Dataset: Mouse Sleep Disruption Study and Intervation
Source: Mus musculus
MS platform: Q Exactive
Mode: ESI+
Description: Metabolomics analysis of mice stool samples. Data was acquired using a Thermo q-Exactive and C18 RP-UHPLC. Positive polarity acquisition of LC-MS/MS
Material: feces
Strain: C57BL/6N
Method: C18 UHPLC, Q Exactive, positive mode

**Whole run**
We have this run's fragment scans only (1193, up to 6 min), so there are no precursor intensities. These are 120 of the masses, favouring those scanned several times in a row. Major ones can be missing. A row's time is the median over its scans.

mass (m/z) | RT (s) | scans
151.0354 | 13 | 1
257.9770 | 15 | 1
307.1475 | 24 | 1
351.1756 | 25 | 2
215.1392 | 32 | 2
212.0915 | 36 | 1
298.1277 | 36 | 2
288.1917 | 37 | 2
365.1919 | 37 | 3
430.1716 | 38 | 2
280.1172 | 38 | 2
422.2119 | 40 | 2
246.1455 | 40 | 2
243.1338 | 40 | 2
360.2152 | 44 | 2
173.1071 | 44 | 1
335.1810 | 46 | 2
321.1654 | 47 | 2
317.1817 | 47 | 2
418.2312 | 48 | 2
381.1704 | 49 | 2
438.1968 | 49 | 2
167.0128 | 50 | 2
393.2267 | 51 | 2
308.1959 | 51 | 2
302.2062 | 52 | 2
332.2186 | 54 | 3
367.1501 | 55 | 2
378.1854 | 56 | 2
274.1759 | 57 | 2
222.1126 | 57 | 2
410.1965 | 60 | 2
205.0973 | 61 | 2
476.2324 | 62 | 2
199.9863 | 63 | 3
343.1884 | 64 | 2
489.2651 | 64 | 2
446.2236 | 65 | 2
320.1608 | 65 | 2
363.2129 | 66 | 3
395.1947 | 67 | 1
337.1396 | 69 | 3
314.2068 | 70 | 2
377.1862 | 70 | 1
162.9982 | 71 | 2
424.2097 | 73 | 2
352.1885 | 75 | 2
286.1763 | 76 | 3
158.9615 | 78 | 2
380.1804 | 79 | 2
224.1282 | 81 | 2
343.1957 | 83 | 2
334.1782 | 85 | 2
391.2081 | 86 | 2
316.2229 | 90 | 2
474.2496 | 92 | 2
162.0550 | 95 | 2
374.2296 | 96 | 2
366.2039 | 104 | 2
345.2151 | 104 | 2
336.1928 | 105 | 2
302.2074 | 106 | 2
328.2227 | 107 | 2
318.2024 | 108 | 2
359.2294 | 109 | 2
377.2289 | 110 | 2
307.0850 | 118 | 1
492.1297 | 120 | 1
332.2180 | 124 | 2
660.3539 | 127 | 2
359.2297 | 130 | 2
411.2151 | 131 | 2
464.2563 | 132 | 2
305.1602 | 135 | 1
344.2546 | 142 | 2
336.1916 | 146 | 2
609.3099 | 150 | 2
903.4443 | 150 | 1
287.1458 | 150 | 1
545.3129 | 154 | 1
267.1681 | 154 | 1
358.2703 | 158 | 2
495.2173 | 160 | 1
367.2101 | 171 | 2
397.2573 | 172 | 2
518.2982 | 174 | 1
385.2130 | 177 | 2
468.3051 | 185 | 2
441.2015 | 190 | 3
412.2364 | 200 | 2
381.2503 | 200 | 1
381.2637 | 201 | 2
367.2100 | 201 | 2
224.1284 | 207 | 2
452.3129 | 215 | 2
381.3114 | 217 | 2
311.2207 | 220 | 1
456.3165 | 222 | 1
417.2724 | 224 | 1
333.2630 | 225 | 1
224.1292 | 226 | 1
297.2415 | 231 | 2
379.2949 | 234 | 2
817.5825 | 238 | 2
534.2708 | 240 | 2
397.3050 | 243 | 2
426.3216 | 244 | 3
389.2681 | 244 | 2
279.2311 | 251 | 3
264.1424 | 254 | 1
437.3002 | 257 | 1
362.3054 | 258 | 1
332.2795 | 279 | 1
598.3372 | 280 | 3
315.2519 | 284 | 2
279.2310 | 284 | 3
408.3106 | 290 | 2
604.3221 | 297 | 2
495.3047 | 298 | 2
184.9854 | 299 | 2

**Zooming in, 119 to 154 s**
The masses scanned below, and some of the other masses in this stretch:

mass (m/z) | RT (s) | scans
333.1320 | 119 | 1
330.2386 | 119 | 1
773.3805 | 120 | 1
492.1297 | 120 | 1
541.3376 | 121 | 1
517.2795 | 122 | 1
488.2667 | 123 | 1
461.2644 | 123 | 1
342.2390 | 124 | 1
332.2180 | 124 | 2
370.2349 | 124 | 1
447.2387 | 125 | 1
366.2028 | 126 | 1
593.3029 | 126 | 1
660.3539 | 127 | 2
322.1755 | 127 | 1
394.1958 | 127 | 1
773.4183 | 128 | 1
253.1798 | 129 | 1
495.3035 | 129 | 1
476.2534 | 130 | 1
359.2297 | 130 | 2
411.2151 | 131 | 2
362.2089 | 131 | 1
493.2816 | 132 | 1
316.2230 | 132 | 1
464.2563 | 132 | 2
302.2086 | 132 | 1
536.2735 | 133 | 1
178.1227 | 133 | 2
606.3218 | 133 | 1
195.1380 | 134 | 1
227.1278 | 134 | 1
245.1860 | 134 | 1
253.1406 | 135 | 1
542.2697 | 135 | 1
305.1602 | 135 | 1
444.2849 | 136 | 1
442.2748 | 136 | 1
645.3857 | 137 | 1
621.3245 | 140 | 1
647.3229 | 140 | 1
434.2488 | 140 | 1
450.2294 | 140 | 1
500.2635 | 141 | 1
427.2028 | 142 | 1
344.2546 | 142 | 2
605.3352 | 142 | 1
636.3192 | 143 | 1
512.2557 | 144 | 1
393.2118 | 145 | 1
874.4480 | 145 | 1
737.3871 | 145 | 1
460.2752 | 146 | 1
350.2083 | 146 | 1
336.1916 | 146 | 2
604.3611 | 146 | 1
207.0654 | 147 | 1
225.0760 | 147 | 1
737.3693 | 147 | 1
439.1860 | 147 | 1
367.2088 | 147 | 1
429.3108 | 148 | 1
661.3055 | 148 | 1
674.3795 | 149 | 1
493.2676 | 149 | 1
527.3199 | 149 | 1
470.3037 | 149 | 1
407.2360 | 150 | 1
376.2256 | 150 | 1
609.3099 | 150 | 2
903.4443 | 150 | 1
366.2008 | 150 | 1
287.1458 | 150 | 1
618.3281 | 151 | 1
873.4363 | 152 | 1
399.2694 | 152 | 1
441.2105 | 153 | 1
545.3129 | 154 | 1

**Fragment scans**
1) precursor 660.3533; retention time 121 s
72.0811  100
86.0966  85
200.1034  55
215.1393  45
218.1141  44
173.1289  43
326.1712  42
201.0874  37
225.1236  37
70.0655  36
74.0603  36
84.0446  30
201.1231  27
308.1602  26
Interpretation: Fragments with one fitting formula: 86.0966 C5H12N+, 84.0446 C4H6NO+, 74.0603 C3H8NO+, 72.0811 C4H10N+, 70.0655 C4H8N+. Commonly read as 86.0966 (leucine or isoleucine immonium), 84.0446 (glutamate or glutamine fragment), 70.0655 (proline immonium), though other structures fit.

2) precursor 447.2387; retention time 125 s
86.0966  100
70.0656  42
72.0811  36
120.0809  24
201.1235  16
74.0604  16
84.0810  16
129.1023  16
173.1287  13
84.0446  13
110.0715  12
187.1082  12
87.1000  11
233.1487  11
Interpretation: Fragments with one fitting formula: 120.0809 C8H10N+, 86.0966 C5H12N+, 84.0810 C5H10N+, 84.0446 C4H6NO+, 74.0604 C3H8NO+, 72.0811 C4H10N+, 70.0656 C4H8N+. Commonly read as 120.0809 (phenylalanine immonium), 86.0966 (leucine or isoleucine immonium), 84.0810 (lysine or pipecolate immonium), though other structures fit.

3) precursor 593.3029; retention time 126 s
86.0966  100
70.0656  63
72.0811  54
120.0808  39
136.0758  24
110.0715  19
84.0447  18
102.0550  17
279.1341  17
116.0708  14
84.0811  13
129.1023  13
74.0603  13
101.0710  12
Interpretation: Fragments with one fitting formula: 120.0808 C8H10N+, 116.0708 C5H10NO2+, 102.0550 C4H8NO2+, 101.0710 C4H9N2O+, 86.0966 C5H12N+, 84.0811 C5H10N+, 84.0447 C4H6NO+, 74.0603 C3H8NO+, 72.0811 C4H10N+, 70.0656 C4H8N+. Commonly read as 120.0808 (phenylalanine immonium), 86.0966 (leucine or isoleucine immonium), 84.0447 (glutamate or glutamine fragment), though other structures fit.

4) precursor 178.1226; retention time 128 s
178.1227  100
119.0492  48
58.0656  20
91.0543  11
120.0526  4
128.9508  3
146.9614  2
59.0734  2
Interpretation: The ion is C11H16NO+. Likely class: Benzene and substituted derivatives.
Structure candidates for C11H16NO [M]+, most likely first:
  0.34 (3-formylphenyl)methyl-trimethylazanium, C[N+](C)(C)Cc1cccc(C=O)c1
  0.27 (2-formylphenyl)methyl-trimethylazanium, C[N+](C)(C)Cc1ccccc1C=O
  0.16 trimethyl(phenacyl)azanium, C[N+](C)(C)CC(=O)c1ccccc1
  0.04 (4-formylphenyl)methyl-trimethylazanium, C[N+](C)(C)Cc1ccc(C=O)cc1
  0.19 other
Peak assignments:
  58.0656 C3H8N+
  91.0543 C7H7+
  119.0492 C8H7O+
  178.1227 precursor

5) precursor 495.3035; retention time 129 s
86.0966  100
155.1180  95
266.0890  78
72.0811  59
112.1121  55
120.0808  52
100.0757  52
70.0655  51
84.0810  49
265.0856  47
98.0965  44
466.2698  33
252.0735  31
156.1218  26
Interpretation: Fragments with one fitting formula: 120.0808 C8H10N+, 112.1121 C7H14N+, 98.0965 C6H12N+, 86.0966 C5H12N+, 84.0810 C5H10N+, 72.0811 C4H10N+, 70.0655 C4H8N+. Commonly read as 120.0808 (phenylalanine immonium), 86.0966 (leucine or isoleucine immonium), 84.0810 (lysine or pipecolate immonium), though other structures fit.

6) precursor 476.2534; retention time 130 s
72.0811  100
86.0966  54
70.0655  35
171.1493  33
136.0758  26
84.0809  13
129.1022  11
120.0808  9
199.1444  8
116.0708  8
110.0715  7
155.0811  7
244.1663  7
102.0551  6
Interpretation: Fragments with one fitting formula: 120.0808 C8H10N+, 116.0708 C5H10NO2+, 102.0551 C4H8NO2+, 86.0966 C5H12N+, 84.0809 C5H10N+, 72.0811 C4H10N+, 70.0655 C4H8N+. Commonly read as 86.0966 (leucine or isoleucine immonium), 70.0655 (proline immonium), though other structures fit.

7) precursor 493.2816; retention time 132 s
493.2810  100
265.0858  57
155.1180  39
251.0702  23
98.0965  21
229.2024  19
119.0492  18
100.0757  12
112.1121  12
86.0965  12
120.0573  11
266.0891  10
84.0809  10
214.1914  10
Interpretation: Tentatively O=C1C2c3cc(ccc3OC2c2ccc(O)cc2)C2CC(O)=NCCCN1CCCCNCCCN2 or a related isomer (C28H36N4O4, [M+H]+).
Structure candidates for C28H36N4O4 [M+H]+, most likely first:
  0.35 O=C1C2c3cc(ccc3OC2c2ccc(O)cc2)C2CC(O)=NCCCN1CCCCNCCCN2
  0.12 O=C1CC2NCCCNCCCCN(CCCN1)C(=O)C=Cc1ccc(O)c(c1)Oc1ccc2cc1
  0.11 O=C1CC2NCCCNCCCCN(CCCN1)C(=O)C1c3c(cccc32)OC1c1ccc(O)cc1
  0.06 O=C1CC2NCCCCNCCCN(CCCN1)C(=O)C1c3cc2ccc3OC1c1ccc(O)cc1
  0.36 other
Peak assignments:
  84.0809 C5H10N+
  86.0965 C5H12N+
  98.0965 C6H12N+
  100.0757 C5H10NO+
  112.1121 C7H14N+
  119.0492 C8H7O+
  120.0573 C8H8O+•
  155.1180 C8H15N2O+
  214.1914 C11H24N3O+
  229.2024 C11H25N4O+
  251.0702 C16H11O3+
  265.0858 C17H13O3+
  493.2810 precursor

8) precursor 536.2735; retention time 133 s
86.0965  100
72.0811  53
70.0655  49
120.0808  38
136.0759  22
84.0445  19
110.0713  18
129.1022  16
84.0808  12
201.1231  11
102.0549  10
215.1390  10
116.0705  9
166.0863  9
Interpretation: Fragments with one fitting formula: 120.0808 C8H10N+, 116.0705 C5H10NO2+, 102.0549 C4H8NO2+, 86.0965 C5H12N+, 84.0808 C5H10N+, 84.0445 C4H6NO+, 72.0811 C4H10N+, 70.0655 C4H8N+. Commonly read as 120.0808 (phenylalanine immonium), 86.0965 (leucine or isoleucine immonium), 84.0445 (glutamate or glutamine fragment), though other structures fit.

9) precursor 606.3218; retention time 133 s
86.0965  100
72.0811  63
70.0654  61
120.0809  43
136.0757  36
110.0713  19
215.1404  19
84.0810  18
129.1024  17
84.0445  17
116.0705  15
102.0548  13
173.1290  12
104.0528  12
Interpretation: Fragments with one fitting formula: 120.0809 C8H10N+, 116.0705 C5H10NO2+, 102.0548 C4H8NO2+, 86.0965 C5H12N+, 84.0810 C5H10N+, 84.0445 C4H6NO+, 72.0811 C4H10N+, 70.0654 C4H8N+. Commonly read as 120.0809 (phenylalanine immonium), 86.0965 (leucine or isoleucine immonium), 84.0810 (lysine or pipecolate immonium), though other structures fit.

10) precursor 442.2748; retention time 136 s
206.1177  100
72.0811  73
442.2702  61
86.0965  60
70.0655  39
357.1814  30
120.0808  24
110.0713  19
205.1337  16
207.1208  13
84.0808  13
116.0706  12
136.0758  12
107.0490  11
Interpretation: Fragments with one fitting formula: 120.0808 C8H10N+, 116.0706 C5H10NO2+, 86.0965 C5H12N+, 84.0808 C5H10N+, 72.0811 C4H10N+, 70.0655 C4H8N+. Commonly read as 120.0808 (phenylalanine immonium), 86.0965 (leucine or isoleucine immonium), 70.0655 (proline immonium), though other structures fit. Candidate ion formulas, none certain: C22H40N3O4S+ 0.15.

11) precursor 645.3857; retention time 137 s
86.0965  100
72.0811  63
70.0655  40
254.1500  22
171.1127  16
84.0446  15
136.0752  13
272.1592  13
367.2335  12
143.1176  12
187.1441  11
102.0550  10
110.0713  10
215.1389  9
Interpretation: Ion formula probably C29H53N6O10+. A better scan would help confirm this.
Peak assignments:
  70.0655 C4H8N+
  72.0811 C4H10N+
  84.0446 C4H6NO+
  86.0965 C5H12N+
  102.0550 C4H8NO2+
  110.0713 C5H8N3+
  136.0752 C8H10NO+
  143.1176 C7H15N2O+
  171.1127 C8H15N2O2+
  187.1441 C9H19N2O2+
  215.1389 C10H19N2O3+
  254.1500 C12H20N3O3+

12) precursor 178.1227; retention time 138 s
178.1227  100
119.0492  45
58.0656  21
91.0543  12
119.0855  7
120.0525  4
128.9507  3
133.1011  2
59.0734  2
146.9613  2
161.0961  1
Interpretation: The ion is C11H16NO+.
Structure candidates for C11H16NO [M]+, most likely first:
  0.08 (3-formylphenyl)methyl-trimethylazanium, C[N+](C)(C)Cc1cccc(C=O)c1
  0.05 (2-formylphenyl)methyl-trimethylazanium, C[N+](C)(C)Cc1ccccc1C=O
  0.87 other
Peak assignments:
  58.0656 C3H8N+
  91.0543 C7H7+
  119.0492 C8H7O+
  119.0855 C9H11+
  133.1011 C10H13+
  178.1227 precursor

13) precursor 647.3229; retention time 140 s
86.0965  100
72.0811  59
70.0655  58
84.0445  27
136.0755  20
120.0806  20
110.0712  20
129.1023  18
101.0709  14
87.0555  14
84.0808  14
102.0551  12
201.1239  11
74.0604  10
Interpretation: Fragments with one fitting formula: 120.0806 C8H10N+, 102.0551 C4H8NO2+, 101.0709 C4H9N2O+, 87.0555 C3H7N2O+, 86.0965 C5H12N+, 84.0808 C5H10N+, 84.0445 C4H6NO+, 74.0604 C3H8NO+, 72.0811 C4H10N+, 70.0655 C4H8N+. Commonly read as 120.0806 (phenylalanine immonium), 86.0965 (leucine or isoleucine immonium), 84.0445 (glutamate or glutamine fragment), though other structures fit.

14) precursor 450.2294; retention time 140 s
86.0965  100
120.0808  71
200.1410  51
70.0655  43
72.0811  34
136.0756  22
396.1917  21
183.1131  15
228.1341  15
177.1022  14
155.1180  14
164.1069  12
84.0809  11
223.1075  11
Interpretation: Fragments with one fitting formula: 120.0808 C8H10N+, 86.0965 C5H12N+, 84.0809 C5H10N+, 72.0811 C4H10N+, 70.0655 C4H8N+. Commonly read as 120.0808 (phenylalanine immonium), 86.0965 (leucine or isoleucine immonium), 70.0655 (proline immonium), though other structures fit.

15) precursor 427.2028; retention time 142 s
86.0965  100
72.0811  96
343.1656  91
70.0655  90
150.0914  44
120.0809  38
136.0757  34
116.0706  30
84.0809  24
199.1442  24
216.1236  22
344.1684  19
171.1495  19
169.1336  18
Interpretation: Fragments with one fitting formula: 120.0809 C8H10N+, 116.0706 C5H10NO2+, 86.0965 C5H12N+, 84.0809 C5H10N+, 72.0811 C4H10N+, 70.0655 C4H8N+. Commonly read as 120.0809 (phenylalanine immonium), 86.0965 (leucine or isoleucine immonium), 84.0809 (lysine or pipecolate immonium), though other structures fit.

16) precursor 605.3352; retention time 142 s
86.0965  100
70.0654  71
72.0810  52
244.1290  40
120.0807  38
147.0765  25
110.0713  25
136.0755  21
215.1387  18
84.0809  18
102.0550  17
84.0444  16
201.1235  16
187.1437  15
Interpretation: Ion formula probably C27H49N4O11+. A better scan would help confirm this.
Peak assignments:
  70.0654 C4H8N+
  72.0810 C4H10N+
  84.0444 C4H6NO+
  84.0809 C5H10N+
  86.0965 C5H12N+
  102.0550 C4H8NO2+
  110.0713 C5H8N3+
  120.0807 C8H10N+
  136.0755 C8H10NO+
  147.0765 C5H11N2O3+
  187.1437 C9H19N2O2+
  201.1235 C9H17N2O3+
  215.1387 C10H19N2O3+
  244.1290 C10H18N3O4+

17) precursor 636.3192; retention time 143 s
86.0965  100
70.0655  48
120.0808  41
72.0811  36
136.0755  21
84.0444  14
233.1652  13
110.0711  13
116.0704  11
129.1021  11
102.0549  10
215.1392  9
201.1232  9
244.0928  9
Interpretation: Ion formula probably C30H46N5O10+.
Peak assignments:
  70.0655 C4H8N+
  72.0811 C4H10N+
  84.0444 C4H6NO+
  86.0965 C5H12N+
  102.0549 C4H8NO2+
  110.0711 C5H8N3+
  116.0704 C5H10NO2+
  120.0808 C8H10N+
  129.1021 C6H13N2O+
  136.0755 C8H10NO+
  201.1232 C9H17N2O3+
  215.1392 C10H19N2O3+
  233.1652 C14H21N2O+
  244.0928 C9H14N3O5+

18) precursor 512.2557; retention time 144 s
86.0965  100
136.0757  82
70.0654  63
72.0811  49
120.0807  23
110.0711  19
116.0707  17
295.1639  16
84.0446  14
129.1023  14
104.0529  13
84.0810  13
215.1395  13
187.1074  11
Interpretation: Fragments with one fitting formula: 120.0807 C8H10N+, 116.0707 C5H10NO2+, 86.0965 C5H12N+, 84.0810 C5H10N+, 84.0446 C4H6NO+, 72.0811 C4H10N+, 70.0654 C4H8N+. Commonly read as 120.0807 (phenylalanine immonium), 86.0965 (leucine or isoleucine immonium), 70.0654 (proline immonium), though other structures fit.

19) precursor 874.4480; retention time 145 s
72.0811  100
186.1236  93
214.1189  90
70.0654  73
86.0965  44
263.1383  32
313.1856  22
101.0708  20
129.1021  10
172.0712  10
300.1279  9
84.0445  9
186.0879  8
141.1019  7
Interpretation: Fragments with one fitting formula: 101.0708 C4H9N2O+, 86.0965 C5H12N+, 84.0445 C4H6NO+, 72.0811 C4H10N+, 70.0654 C4H8N+. Commonly read as 86.0965 (leucine or isoleucine immonium), 70.0654 (proline immonium), though other structures fit.

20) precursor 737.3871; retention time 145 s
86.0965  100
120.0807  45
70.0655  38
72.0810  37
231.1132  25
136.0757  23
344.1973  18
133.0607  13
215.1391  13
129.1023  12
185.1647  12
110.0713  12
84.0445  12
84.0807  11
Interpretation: Fragments with one fitting formula: 120.0807 C8H10N+, 86.0965 C5H12N+, 84.0807 C5H10N+, 84.0445 C4H6NO+, 72.0810 C4H10N+, 70.0655 C4H8N+. Commonly read as 120.0807 (phenylalanine immonium), 86.0965 (leucine or isoleucine immonium), 70.0655 (proline immonium), though other structures fit.

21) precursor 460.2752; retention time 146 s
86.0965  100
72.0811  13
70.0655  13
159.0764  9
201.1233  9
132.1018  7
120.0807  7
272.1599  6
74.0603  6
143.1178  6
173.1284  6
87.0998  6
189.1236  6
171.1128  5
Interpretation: Ion formula probably C20H38N5O7+. A better scan would help confirm this.
Peak assignments:
  70.0655 C4H8N+
  72.0811 C4H10N+
  74.0603 C3H8NO+
  86.0965 C5H12N+
  120.0807 C8H10N+
  132.1018 C6H14NO2+
  143.1178 C7H15N2O+
  159.0764 C6H11N2O3+
  171.1128 C8H15N2O2+
  173.1284 C8H17N2O2+
  189.1236 C8H17N2O3+
  201.1233 C9H17N2O3+
  272.1599 C12H22N3O4+

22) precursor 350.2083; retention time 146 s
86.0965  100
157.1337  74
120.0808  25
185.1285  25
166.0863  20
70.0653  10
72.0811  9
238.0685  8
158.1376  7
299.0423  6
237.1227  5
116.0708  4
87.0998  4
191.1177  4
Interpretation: [M+H]+ of C18H27N3O4; probably Ile-Ala-Phe, CCC(C)C(N)C(=O)NC(C)C(=O)NC(Cc1ccccc1)C(=O)O or a near isomer. Likely class: Polypeptides.
Peak assignments:
  70.0653 C4H8N+
  72.0811 C4H10N+
  86.0965 C5H12N+
  116.0708 C5H10NO2+
  120.0808 C8H10N+
  157.1337 C8H17N2O+
  166.0863 C9H12NO2+
  185.1285 C9H17N2O2+
  191.1177 C11H15N2O+
  237.1227 C12H17N2O3+

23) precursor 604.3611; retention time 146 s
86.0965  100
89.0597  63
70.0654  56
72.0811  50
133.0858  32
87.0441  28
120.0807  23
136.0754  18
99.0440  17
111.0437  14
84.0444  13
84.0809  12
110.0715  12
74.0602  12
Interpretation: Fragments with one fitting formula: 120.0807 C8H10N+, 89.0597 C4H9O2+, 87.0441 C4H7O2+, 86.0965 C5H12N+, 84.0809 C5H10N+, 84.0444 C4H6NO+, 74.0602 C3H8NO+, 72.0811 C4H10N+, 70.0654 C4H8N+. Commonly read as 120.0807 (phenylalanine immonium), 89.0597 (polyethylene glycol unit), 86.0965 (leucine or isoleucine immonium), though other structures fit.

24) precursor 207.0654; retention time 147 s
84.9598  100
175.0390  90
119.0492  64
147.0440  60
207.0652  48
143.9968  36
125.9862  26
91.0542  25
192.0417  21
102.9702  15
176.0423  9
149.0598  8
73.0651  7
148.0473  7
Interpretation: Tentatively Sinapic acid, COc1cc(C=CC(=O)O)cc(OC)c1O (C11H12O5, [M+H-H2O]+). Likely class: Cinnamic acids and derivatives.
Structure candidates for C11H12O5 [M+H-H2O]+, most likely first:
  0.67 Sinapic acid, COc1cc(C=CC(=O)O)cc(OC)c1O
  0.33 other
Peak assignments:
  91.0542 C7H7+
  119.0492 C8H7O+
  147.0440 C9H7O2+
  149.0598 C9H9O2+
  175.0390 C10H7O3+
  192.0417 C10H8O4+•
  207.0652 precursor

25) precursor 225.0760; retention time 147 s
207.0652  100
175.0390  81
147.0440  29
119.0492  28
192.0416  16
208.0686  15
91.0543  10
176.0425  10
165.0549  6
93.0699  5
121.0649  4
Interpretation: Elutes with scan 24, and the two masses fit one molecule, C11H12O5, as [M+H-H2O]+ there and [M+H]+ here. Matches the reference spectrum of Sinapic acid. Formula C11H12O5, ion [M+H]+, structure COc1cc(C=CC(=O)O)cc(OC)c1O. Class: Phenylpropanoids and polyketides / Cinnamic acids and derivatives.
Peak assignments:
  91.0543 C7H7+ benzyl/tropylium
  93.0699 C7H9+
  119.0492 C8H7O+
  147.0440 C9H7O2+ coumaroyl acylium
  165.0549 C9H9O3+
  175.0390 C10H7O3+
  192.0416 C10H8O4+•
  207.0652 C11H11O4+

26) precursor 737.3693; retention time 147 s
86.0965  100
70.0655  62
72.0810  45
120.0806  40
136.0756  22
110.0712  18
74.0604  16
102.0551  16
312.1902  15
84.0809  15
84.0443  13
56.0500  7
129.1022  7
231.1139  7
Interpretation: Appears at about the same time as scan 22, and together they fit one molecule, C18H27N3O4, as [M+H]+ there and [2M+K]+ here. Without that clue: Fragments with one fitting formula: 120.0806 C8H10N+, 102.0551 C4H8NO2+, 86.0965 C5H12N+, 84.0809 C5H10N+, 84.0443 C4H6NO+, 74.0604 C3H8NO+, 72.0810 C4H10N+, 70.0655 C4H8N+, 56.0500 C3H6N+. Commonly read as 120.0806 (phenylalanine immonium), 86.0965 (leucine or isoleucine immonium), 70.0655 (proline immonium), though other structures fit.

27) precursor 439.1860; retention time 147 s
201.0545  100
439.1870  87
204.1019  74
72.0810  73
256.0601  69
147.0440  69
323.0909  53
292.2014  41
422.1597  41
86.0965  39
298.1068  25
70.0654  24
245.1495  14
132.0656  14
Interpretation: Likely formula C24H26N2O6 ([M+H]+, ion C24H27N2O6+).
Peak assignments:
  70.0654 C4H8N+
  72.0810 C4H10N+
  86.0965 C5H12N+
  132.0656 C5H10NO3+
  147.0440 C9H7O2+
  201.0545 C12H9O3+
  204.1019 C12H14NO2+
  256.0601 C14H10NO4+
  298.1068 C17H16NO4+
  323.0909 C19H15O5+
  422.1597 C24H24NO6+
  439.1870 precursor

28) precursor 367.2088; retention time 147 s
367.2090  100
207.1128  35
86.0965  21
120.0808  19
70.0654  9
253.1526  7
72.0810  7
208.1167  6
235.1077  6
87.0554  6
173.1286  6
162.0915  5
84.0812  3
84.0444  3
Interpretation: Fragments with one fitting formula: 120.0808 C8H10N+, 87.0554 C3H7N2O+, 86.0965 C5H12N+, 84.0812 C5H10N+, 84.0444 C4H6NO+, 72.0810 C4H10N+, 70.0654 C4H8N+. Commonly read as 120.0808 (phenylalanine immonium), 86.0965 (leucine or isoleucine immonium), 70.0654 (proline immonium), though other structures fit.

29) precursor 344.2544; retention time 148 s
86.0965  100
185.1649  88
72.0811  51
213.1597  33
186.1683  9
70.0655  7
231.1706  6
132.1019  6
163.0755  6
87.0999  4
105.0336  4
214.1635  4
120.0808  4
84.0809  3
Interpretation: Likely formula C17H33N3O4 ([M+H]+, ion C17H34N3O4+). Likely class: Polypeptides.
Structure candidates for C17H33N3O4 [M+H]+, most likely first:
  0.06 Val-Ile-Ile, CCC(C)C(NC(=O)C(NC(=O)C(N)C(C)C)C(C)CC)C(=O)O
  0.04 Val-Ile-Leu, CCC(C)C(NC(=O)C(N)C(C)C)C(=O)NC(CC(C)C)C(=O)O
  0.03 Val-Leu-Ile, CCC(C)C(NC(=O)C(CC(C)C)NC(=O)C(N)C(C)C)C(=O)O
  0.87 other
Peak assignments:
  70.0655 C4H8N+
  72.0811 C4H10N+
  86.0965 C5H12N+
  105.0336 C7H5O+
  132.1019 C6H14NO2+
  163.0755 C10H11O2+
  185.1649 C10H21N2O+
  213.1597 C11H21N2O2+
  231.1706 C11H23N2O3+

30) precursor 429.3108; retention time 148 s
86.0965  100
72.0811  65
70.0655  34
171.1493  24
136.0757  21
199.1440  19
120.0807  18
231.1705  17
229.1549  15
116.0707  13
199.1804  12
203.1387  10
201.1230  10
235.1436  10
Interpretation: Fragments with one fitting formula: 120.0807 C8H10N+, 116.0707 C5H10NO2+, 86.0965 C5H12N+, 72.0811 C4H10N+, 70.0655 C4H8N+. Commonly read as 120.0807 (phenylalanine immonium), 86.0965 (leucine or isoleucine immonium), 70.0655 (proline immonium), though other structures fit. Candidate ion formulas, none certain: C26H41N2O3+ 0.49.

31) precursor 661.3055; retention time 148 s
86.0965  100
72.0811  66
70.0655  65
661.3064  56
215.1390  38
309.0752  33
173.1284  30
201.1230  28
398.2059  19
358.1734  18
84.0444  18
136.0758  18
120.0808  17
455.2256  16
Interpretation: Likely formula C30H46N4O11 ([M+Na]+, ion C30H46N4NaO11+). A better scan would help confirm this.
Structure candidates for C30H46N4O11 [M+Na]+, most likely first:
  0.08 CC(C)CC(NC(=O)C(NCC(=O)C(O)C(O)C(O)CO)C(C)O)C(=O)NC(Cc1ccccc1)C(=O)N1CCCC1C(=O)O (in silico)
  0.06 CC(C)CC(NC(=O)C1CCCN1C(=O)C(NCC(=O)C(O)C(O)C(O)CO)C(C)O)C(=O)NC(Cc1ccccc1)C(=O)O (in silico)
  0.86 other
Peak assignments:
  70.0655 C4H8N+
  72.0811 C4H10N+
  84.0444 C4H6NO+
  86.0965 C5H12N+
  120.0808 C8H10N+
  136.0758 C8H10NO+
  173.1284 C8H17N2O2+
  201.1230 C9H17N2O3+
  215.1390 C10H19N2O3+
  661.3064 precursor

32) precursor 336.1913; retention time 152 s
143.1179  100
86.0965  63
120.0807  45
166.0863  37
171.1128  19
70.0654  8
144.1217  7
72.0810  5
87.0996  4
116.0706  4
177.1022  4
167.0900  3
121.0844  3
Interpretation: Tentatively Gly-Leu-Phe, CC(C)CC(NC(=O)CN)C(=O)NC(Cc1ccccc1)C(=O)O or a related isomer (C17H25N3O4, [M+H]+).
Structure candidates for C17H25N3O4 [M+H]+, most likely first:
  0.29 Gly-Leu-Phe, CC(C)CC(NC(=O)CN)C(=O)NC(Cc1ccccc1)C(=O)O
  0.05 Gly-Phe-Leu, CC(C)CC(NC(=O)C(Cc1ccccc1)NC(=O)CN)C(=O)O
  0.05 Gly-Phe-Ile, CCC(C)C(NC(=O)C(Cc1ccccc1)NC(=O)CN)C(=O)O
  0.05 Gly-Ile-Phe, CCC(C)C(NC(=O)CN)C(=O)NC(Cc1ccccc1)C(=O)O
  0.56 other
Peak assignments:
  70.0654 C4H8N+
  72.0810 C4H10N+
  86.0965 C5H12N+
  120.0807 C8H10N+
  143.1179 C7H15N2O+
  166.0863 C9H12NO2+
  171.1128 C8H15N2O2+

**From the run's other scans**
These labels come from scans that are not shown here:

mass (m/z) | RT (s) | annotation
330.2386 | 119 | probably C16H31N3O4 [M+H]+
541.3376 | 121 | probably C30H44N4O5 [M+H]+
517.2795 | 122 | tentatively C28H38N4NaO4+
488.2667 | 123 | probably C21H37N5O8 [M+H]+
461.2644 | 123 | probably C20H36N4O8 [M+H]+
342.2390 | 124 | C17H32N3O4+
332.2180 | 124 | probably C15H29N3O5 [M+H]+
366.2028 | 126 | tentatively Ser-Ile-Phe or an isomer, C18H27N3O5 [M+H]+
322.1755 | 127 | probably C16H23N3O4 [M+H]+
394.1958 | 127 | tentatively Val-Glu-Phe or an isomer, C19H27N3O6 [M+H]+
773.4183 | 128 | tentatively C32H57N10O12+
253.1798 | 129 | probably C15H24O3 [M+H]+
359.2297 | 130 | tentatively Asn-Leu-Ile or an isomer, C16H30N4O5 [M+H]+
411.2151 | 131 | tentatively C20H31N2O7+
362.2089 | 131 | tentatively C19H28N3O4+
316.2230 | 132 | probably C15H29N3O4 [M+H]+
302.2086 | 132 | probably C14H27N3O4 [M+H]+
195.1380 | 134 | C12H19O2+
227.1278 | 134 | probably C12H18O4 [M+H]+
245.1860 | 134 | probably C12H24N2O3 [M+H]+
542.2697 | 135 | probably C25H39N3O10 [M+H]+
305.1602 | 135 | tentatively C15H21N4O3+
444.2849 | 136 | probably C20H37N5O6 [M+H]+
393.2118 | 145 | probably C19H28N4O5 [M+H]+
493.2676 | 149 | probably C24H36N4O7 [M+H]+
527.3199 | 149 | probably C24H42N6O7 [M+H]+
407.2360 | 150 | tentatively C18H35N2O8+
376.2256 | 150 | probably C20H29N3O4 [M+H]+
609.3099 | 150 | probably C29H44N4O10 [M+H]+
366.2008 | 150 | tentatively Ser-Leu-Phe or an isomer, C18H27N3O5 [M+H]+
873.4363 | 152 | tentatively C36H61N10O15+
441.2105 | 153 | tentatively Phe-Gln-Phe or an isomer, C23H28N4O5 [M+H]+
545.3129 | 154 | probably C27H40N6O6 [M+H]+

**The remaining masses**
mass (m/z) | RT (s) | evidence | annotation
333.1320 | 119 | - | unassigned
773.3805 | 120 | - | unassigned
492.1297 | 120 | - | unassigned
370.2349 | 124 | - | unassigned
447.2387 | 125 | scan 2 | unassigned
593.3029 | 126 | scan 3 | unassigned
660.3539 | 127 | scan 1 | unassigned
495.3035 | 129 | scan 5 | unassigned
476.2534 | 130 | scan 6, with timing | probably [M+H-NH3]+ of the molecule that gives 493.2816 (C28H36N4O4)
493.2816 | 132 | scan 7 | tentatively O=C1C2c3cc(ccc3OC2c2ccc(O)cc2)C2CC(O)=NCCCN1CCCCNCCCN2 or an isomer, C28H36N4O4 [M+H]+
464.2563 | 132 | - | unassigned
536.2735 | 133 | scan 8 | unassigned
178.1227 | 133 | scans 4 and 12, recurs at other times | C11H16NO+ (perhaps background, or a peak's tail)
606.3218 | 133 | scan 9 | unassigned
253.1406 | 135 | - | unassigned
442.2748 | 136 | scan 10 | unassigned
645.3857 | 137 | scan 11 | tentatively C29H53N6O10+
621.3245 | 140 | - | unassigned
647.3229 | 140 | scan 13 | unassigned
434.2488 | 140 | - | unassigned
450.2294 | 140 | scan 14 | unassigned
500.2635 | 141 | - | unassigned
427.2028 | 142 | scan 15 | unassigned
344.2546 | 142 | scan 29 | probably C17H33N3O4 [M+H]+
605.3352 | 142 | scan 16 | tentatively C27H49N4O11+
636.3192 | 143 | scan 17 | tentatively C30H46N5O10+
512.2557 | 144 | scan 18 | unassigned
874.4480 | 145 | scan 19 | unassigned
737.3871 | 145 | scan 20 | unassigned
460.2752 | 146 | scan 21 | tentatively C20H38N5O7+
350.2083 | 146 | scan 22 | likely Ile-Ala-Phe or an isomer, C18H27N3O4 [M+H]+
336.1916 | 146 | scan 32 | tentatively Gly-Leu-Phe or an isomer, C17H25N3O4 [M+H]+
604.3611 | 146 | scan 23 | unassigned
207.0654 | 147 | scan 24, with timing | probably [M+H-H2O]+ of the molecule that gives 225.0760 (putatively Sinapic acid)
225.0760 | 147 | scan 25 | putatively Sinapic acid, C11H12O5 [M+H]+
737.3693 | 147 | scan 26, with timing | probably [2M+K]+ of the molecule that gives 350.2083 (likely Ile-Ala-Phe or an isomer)
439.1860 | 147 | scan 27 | probably C24H26N2O6 [M+H]+
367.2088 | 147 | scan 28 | unassigned
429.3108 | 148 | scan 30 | unassigned
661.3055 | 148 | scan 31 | probably C30H46N4O11 [M+Na]+
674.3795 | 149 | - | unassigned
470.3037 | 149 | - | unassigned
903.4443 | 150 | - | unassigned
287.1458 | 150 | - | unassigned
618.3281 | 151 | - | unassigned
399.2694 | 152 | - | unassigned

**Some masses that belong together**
- At 132 s, 2 masses probably come from one molecule, tentatively O=C1C2c3cc(ccc3OC2c2ccc(O)cc2)C2CC(O)=NCCCN1CCCCNCCCN2 or an isomer (C28H36N4O4): 493.2816 [M+H]+ and 476.2534 [M+H-NH3]+.
- At 146 s, 2 masses probably come from one molecule, likely Ile-Ala-Phe or an isomer (C18H27N3O4): 350.2083 [M+H]+ and 737.3693 [2M+K]+.
- At 147 s, 2 masses probably come from one molecule, putatively Sinapic acid (C11H12O5): 225.0760 [M+H]+ and 207.0654 [M+H-H2O]+.